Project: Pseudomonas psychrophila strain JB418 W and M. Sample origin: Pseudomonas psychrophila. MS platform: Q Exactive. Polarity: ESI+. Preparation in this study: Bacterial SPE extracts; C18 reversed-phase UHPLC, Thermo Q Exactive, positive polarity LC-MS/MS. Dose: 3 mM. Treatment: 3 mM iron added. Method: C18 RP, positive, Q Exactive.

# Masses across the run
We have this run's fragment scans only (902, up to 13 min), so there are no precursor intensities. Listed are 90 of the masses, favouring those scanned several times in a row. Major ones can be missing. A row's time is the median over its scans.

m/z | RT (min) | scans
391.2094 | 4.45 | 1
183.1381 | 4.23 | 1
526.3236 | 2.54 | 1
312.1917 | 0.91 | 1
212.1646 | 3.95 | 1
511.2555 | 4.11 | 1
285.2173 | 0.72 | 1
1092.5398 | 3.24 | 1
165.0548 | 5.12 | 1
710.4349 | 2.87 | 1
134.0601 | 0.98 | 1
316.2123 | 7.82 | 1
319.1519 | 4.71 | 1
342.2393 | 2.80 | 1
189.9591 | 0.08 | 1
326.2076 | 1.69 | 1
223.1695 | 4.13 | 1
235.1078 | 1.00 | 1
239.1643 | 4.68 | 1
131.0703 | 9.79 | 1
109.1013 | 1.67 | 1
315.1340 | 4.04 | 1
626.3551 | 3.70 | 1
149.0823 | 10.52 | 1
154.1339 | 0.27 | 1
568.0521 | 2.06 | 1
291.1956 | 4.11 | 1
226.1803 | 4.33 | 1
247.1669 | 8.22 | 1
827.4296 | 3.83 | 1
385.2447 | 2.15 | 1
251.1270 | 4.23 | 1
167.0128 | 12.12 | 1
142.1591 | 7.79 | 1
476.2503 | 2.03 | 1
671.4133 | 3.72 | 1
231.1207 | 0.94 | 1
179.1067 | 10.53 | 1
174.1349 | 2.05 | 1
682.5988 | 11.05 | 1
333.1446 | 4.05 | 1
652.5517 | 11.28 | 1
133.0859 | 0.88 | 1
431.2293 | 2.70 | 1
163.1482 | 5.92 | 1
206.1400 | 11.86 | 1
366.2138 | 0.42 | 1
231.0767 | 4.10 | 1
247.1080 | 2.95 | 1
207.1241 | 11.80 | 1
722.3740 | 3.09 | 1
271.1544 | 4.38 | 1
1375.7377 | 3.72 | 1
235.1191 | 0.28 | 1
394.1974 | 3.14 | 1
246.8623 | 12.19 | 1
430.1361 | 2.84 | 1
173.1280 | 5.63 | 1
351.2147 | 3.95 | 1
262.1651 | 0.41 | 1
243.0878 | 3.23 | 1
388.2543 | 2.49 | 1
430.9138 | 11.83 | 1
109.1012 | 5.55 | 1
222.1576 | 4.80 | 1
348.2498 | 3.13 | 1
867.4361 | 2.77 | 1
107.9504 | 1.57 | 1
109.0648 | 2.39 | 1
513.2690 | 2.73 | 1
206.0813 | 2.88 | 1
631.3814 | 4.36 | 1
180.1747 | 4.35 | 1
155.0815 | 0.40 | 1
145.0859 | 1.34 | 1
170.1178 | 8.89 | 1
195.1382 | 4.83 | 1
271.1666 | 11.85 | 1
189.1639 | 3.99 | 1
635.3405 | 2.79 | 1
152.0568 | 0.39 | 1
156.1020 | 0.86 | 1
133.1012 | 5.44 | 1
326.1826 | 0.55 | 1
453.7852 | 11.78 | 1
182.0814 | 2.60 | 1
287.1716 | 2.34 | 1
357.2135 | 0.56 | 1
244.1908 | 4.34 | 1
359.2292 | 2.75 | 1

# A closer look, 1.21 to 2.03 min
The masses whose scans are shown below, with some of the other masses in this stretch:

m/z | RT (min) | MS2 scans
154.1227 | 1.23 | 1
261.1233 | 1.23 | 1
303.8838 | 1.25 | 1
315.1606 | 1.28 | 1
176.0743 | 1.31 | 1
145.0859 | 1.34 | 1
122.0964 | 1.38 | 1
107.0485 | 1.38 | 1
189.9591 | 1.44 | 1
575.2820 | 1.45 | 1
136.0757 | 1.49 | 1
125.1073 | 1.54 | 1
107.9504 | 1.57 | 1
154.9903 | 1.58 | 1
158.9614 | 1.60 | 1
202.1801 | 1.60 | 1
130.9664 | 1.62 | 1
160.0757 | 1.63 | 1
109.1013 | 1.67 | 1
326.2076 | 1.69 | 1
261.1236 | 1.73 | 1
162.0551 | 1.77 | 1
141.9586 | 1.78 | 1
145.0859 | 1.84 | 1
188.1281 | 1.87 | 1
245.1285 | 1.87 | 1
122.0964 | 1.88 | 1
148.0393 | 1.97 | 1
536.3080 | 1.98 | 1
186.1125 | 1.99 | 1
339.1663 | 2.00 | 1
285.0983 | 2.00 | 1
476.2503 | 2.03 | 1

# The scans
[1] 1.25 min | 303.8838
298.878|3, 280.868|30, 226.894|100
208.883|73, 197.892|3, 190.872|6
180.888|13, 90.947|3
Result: Reads as inorganic or metal-containing ion.

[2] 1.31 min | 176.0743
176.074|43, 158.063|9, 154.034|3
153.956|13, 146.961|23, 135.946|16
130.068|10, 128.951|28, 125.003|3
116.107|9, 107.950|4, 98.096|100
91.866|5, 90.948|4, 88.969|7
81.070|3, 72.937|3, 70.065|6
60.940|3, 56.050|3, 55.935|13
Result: Mass differences fit CH2O2 to 130.068. Fragments with one fitting formula: 116.107 C6H14NO+, 98.096 C6H12N+, 70.065 C4H8N+. Formula candidates: C7H14NO2S+ 0.43. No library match.

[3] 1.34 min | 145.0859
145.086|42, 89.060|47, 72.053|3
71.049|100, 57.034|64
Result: Composition C7H13O3+; not identified further.
Assigned peaks:
m/z 145.086 C7H13O3+ (precursor)
m/z 89.060 C4H9O2+ (loss of C3H4O)
m/z 71.049 C4H7O+ (loss of C3H6O2)
m/z 57.034 C3H5O+ (loss of C4H8O2)

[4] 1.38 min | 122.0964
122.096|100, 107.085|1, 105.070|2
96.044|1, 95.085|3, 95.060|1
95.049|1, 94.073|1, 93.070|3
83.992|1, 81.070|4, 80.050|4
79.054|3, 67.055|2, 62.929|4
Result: Composition C8H12N+; not identified further.
Assigned peaks:
m/z 122.096 C8H12N+ (precursor)
m/z 105.070 C8H9+ (loss of NH3)
m/z 95.085 C7H11+ (loss of HCN)
m/z 93.070 C7H9+ (loss of CH3N)
m/z 81.070 C6H9+ (loss of C2H3N)
m/z 80.050 C5H6N+ (loss of C3H6)
m/z 79.054 C6H7+ (loss of C2H5N)
m/z 67.055 C5H7+ (loss of C3H5N)

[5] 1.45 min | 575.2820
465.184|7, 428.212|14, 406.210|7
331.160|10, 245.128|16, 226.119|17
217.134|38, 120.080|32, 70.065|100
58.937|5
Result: C27H39N6O8+; most likely C27H38N6O8 as [M+H]+. No structure assigned.
Assigned peaks:
m/z 245.128 C12H15N5O+•
m/z 226.119 C10H16N3O3+
m/z 217.134 C13H17N2O+
m/z 120.080 C8H10N+
m/z 70.065 C4H8N+
Structure candidates for C27H38N6O8 [M+H]+, most likely first:
NC(=O)CCC(NC(=O)C1CCCN1C(=O)C1CCCN1C(=O)C(N)Cc1ccccc1)C(=O)NC(CO)C(=O)O (0.54)
something else (0.46)

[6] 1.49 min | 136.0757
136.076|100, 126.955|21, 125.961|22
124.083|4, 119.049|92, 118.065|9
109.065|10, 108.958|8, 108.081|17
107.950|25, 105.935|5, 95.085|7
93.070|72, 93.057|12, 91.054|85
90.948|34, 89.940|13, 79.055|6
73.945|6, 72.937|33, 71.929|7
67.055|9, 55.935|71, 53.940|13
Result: Composition C8H10NO+; not identified further.
Assigned peaks:
m/z 136.076 C8H10NO+ (precursor)
m/z 119.049 C8H7O+ (loss of NH3)
m/z 118.065 C8H8N+ (loss of H2O)
m/z 109.065 C7H9O+ (loss of HCN)
m/z 108.081 C7H10N+ (loss of CO)
m/z 93.070 C7H9+ (loss of HNCO)
m/z 91.054 C7H7+ (loss of CH3NO)
m/z 79.055 C6H7+ (loss of C2H3NO)
m/z 67.055 C5H7+ (loss of C3H3NO)

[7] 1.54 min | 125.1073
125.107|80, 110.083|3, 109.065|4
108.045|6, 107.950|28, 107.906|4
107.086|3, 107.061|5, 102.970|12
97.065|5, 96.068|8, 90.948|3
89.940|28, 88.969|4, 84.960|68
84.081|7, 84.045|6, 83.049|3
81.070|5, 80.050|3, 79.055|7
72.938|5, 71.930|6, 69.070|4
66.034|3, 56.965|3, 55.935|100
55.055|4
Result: Fragments with one fitting formula: 84.081 C5H10N+, 81.070 C6H9+, 79.055 C6H7+. No confident formula. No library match.

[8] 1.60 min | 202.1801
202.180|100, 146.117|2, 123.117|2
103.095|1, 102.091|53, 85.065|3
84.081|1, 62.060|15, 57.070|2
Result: [M+H]+ of C11H23NO2; a weak lead is 4-Hydroxy-1-(2-hydroxyethyl)-2,2,6,6-tetramethylpiperidine, CC1(C)CC(O)CC(C)(C)N1CCO or something close to it.
Assigned peaks:
m/z 202.180 C11H24NO2+ (precursor)
m/z 146.117 C7H16NO2+ (loss of C4H8)
m/z 123.117 C9H15+
m/z 102.091 C5H12NO+
m/z 85.065 C5H9O+
m/z 62.060 C2H8NO+
Structure candidates for C11H23NO2 [M+H]+, most likely first:
4-Hydroxy-1-(2-hydroxyethyl)-2,2,6,6-tetramethylpiperidine, CC1(C)CC(O)CC(C)(C)N1CCO (0.39)
1-(2-hydroxyethyl)-2,2,5,6-tetramethylpiperidin-4-ol, CC1C(O)CC(C)(C)N(CCO)C1C (0.04)
1-(2-hydroxyethyl)-2,2,5,5-tetramethylpiperidin-4-ol, CC1(C)CN(CCO)C(C)(C)CC1O (0.04)
something else (0.53)

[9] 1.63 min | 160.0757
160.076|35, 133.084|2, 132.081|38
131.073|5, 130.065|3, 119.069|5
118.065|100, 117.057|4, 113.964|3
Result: [M+H]+ of Indole-3-acetaldehyde (C10H9NO); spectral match. c1cccc2[nH]cc(CC=O)c12 Stereochemistry is not determined.
Assigned peaks:
m/z 160.076 C10H10NO+ (precursor)
m/z 132.081 C9H10N+ (loss of CO)
m/z 130.065 C9H8N+ indolylmethyl (quinolinium)
m/z 118.065 C8H8N+ (loss of C2H2O)

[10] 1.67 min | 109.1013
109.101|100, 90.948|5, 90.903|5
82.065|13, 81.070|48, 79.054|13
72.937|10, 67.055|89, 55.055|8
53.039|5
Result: Composition C8H13+; not identified further.
Assigned peaks:
m/z 109.101 C8H13+ (precursor)
m/z 81.070 C6H9+ (loss of C2H4)
m/z 79.054 C6H7+ (loss of C2H6)
m/z 67.055 C5H7+ (loss of C3H6)
m/z 55.055 C4H7+ (loss of C4H6)
m/z 53.039 C4H5+ (loss of C4H8)

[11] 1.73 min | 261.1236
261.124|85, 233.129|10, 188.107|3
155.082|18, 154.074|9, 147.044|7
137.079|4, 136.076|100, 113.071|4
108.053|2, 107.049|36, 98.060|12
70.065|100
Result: [M+H]+, C14H16N2O3, O=C1C(Cc2ccc(O)cc2)N=C(O)C2CCCN12, cyclo(tyrosyl-prolyl) [level 2].
Assigned peaks:
m/z 261.124 C14H17N2O3+ (precursor)
m/z 233.129 C13H17N2O2+ (loss of CO)
m/z 188.107 C12H14NO+ (loss of C2H3NO2)
m/z 155.082 C7H11N2O2+ (*C1N=C(O)C2CCCN2C1=O)
m/z 147.044 C9H7O2+
m/z 136.076 C8H10NO+ tyrosine immonium
m/z 113.071 C5H9N2O+
m/z 107.049 C7H7O+ hydroxybenzyl
m/z 98.060 C5H8NO+
m/z 70.065 C4H8N+ pyrrolinium (proline/pyrrolidine immonium)

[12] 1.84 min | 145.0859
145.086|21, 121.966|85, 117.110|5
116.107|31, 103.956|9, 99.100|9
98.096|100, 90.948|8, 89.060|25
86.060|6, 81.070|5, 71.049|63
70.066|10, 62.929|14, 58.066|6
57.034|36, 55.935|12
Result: C7H13O3+; most likely C7H12O3 as [M+H]+. No structure assigned. Some main peaks are unassigned, so the spectrum may be mixed.

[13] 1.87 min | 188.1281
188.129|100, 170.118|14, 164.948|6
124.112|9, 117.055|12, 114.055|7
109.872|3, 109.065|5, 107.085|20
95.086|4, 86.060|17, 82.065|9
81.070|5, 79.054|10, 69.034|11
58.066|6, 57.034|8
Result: Composition C9H18NO3+; not identified further.
Assigned peaks:
m/z 188.129 C9H18NO3+ (precursor)
m/z 170.118 C9H16NO2+ (loss of H2O)
m/z 124.112 C8H14N+ (loss of CH2O2 + H2O)
m/z 117.055 C5H9O3+ (loss of C4H9N)
m/z 114.055 C5H8NO2+ (loss of C4H10O)
m/z 109.065 C7H9O+
m/z 107.085 C8H11+
m/z 95.086 C7H11+ (loss of C2H7NO3)
m/z 86.060 C4H8NO+
m/z 82.065 C5H8N+
m/z 81.070 C6H9+
m/z 79.054 C6H7+
m/z 69.034 C4H5O+
m/z 58.066 C3H8N+
m/z 57.034 C3H5O+

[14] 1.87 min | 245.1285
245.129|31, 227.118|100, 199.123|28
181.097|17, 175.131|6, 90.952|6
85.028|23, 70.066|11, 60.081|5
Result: Composition C14H17N2O2+; not identified further.
Assigned peaks:
m/z 245.129 C14H17N2O2+ (precursor)
m/z 227.118 C14H15N2O+ (loss of H2O)
m/z 199.123 C13H15N2+ (loss of CH2O2)
m/z 181.097 C9H13N2O2+ (loss of C5H4)
m/z 85.028 C4H5O2+
m/z 70.066 C4H8N+
m/z 60.081 C3H10N+
Structure candidates for C14H16N2O2 [M+H]+, most likely first:
O=CCCC(=O)NCCc1c[nH]c2ccccc12 (in silico) (0.15)
5-hydroxy-1-[2-(1H-indol-3-yl)ethyl]pyrrolidin-2-one, O=C1CCC(O)N1CCc1c[nH]c2ccccc12 (0.03)
something else (0.82)

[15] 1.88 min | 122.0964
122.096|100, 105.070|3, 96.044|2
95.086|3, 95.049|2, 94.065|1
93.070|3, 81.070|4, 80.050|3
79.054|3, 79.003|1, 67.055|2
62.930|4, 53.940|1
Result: Composition C8H12N+; not identified further.
Assigned peaks:
m/z 122.096 C8H12N+ (precursor)
m/z 105.070 C8H9+ (loss of NH3)
m/z 95.086 C7H11+ (loss of HCN)
m/z 94.065 C6H8N+ (loss of C2H4)
m/z 93.070 C7H9+ (loss of CH3N)
m/z 81.070 C6H9+ (loss of C2H3N)
m/z 80.050 C5H6N+ (loss of C3H6)
m/z 79.054 C6H7+ (loss of C2H5N)
m/z 67.055 C5H7+ (loss of C3H5N)

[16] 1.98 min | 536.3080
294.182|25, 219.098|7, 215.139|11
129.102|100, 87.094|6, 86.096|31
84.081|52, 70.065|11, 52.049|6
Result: C26H42N5O7+; most likely C26H41N5O7 as [M+H]+. No structure assigned.
Assigned peaks:
m/z 294.182 C15H24N3O3+
m/z 219.098 C8H15N2O5+
m/z 215.139 C10H19N2O3+
m/z 129.102 C6H13N2O+
m/z 86.096 C5H12N+
m/z 84.081 C5H10N+
m/z 70.065 C4H8N+
Structure candidates for C26H41N5O7 [M+H]+, most likely first:
CCC(C)C(N)C(=O)NC(CCC(=O)O)C(=O)NC(CCCCN)C(=O)NC(Cc1ccccc1)C(=O)O (in silico) (0.20)
something else (0.80)

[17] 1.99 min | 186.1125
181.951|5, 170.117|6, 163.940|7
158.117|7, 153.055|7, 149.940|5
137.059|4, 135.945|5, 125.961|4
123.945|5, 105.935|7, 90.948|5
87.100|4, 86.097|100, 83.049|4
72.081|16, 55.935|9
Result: Composition C9H16NO3+; not identified further.
Assigned peaks:
m/z 158.117 C8H16NO2+ (loss of CO)
m/z 86.097 C5H12N+
m/z 72.081 C4H10N+

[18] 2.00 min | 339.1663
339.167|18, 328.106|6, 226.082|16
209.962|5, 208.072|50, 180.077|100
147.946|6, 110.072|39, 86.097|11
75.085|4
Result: C15H23N4O5+; most likely C15H22N4O5 as [M+H]+. No structure assigned.
Assigned peaks:
m/z 339.167 C15H23N4O5+ (precursor)
m/z 226.082 C9H12N3O4+
m/z 208.072 C9H10N3O3+
m/z 180.077 C8H10N3O2+
m/z 110.072 C5H8N3+
m/z 86.097 C5H12N+

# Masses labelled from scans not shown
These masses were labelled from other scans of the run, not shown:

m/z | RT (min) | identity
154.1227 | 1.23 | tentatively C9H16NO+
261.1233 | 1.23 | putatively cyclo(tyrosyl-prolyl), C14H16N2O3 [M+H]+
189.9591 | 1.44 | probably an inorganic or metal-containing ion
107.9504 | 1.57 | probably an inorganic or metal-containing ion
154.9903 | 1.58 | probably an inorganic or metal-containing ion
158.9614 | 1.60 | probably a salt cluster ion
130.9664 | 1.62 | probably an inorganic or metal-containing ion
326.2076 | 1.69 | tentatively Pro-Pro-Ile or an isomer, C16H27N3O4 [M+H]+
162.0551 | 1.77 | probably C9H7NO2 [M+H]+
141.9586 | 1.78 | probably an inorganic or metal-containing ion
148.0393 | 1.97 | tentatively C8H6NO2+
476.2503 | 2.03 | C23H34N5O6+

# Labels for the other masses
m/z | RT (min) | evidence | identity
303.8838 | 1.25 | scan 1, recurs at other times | probably an inorganic or metal-containing ion (perhaps background, or a peak's tail)
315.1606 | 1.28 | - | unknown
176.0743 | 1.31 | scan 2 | unknown
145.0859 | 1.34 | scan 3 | C7H13O3+
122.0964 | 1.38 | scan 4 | C8H12N+
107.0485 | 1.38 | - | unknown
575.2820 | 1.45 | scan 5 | probably C27H38N6O8 [M+H]+
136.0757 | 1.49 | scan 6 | C8H10NO+
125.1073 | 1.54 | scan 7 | unknown
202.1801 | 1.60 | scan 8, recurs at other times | tentatively 4-Hydroxy-1-(2-hydroxyethyl)-2,2,6,6-tetramethylpiperidine or an isomer, C11H23NO2 [M+H]+, usually a lab contaminant (perhaps background, or a peak's tail)
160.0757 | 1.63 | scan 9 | putatively Indole-3-acetaldehyde, C10H9NO [M+H]+
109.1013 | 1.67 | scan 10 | C8H13+
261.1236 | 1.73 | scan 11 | putatively cyclo(tyrosyl-prolyl), C14H16N2O3 [M+H]+
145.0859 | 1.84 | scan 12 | probably C7H12O3 [M+H]+ (the spectrum may be mixed)
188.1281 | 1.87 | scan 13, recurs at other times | C9H18NO3+ (perhaps background, or a peak's tail)
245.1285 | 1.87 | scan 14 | C14H17N2O2+
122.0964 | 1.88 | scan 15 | C8H12N+
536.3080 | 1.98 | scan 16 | probably C26H41N5O7 [M+H]+
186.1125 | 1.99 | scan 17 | C9H16NO3+
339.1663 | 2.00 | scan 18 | probably C15H22N4O5 [M+H]+
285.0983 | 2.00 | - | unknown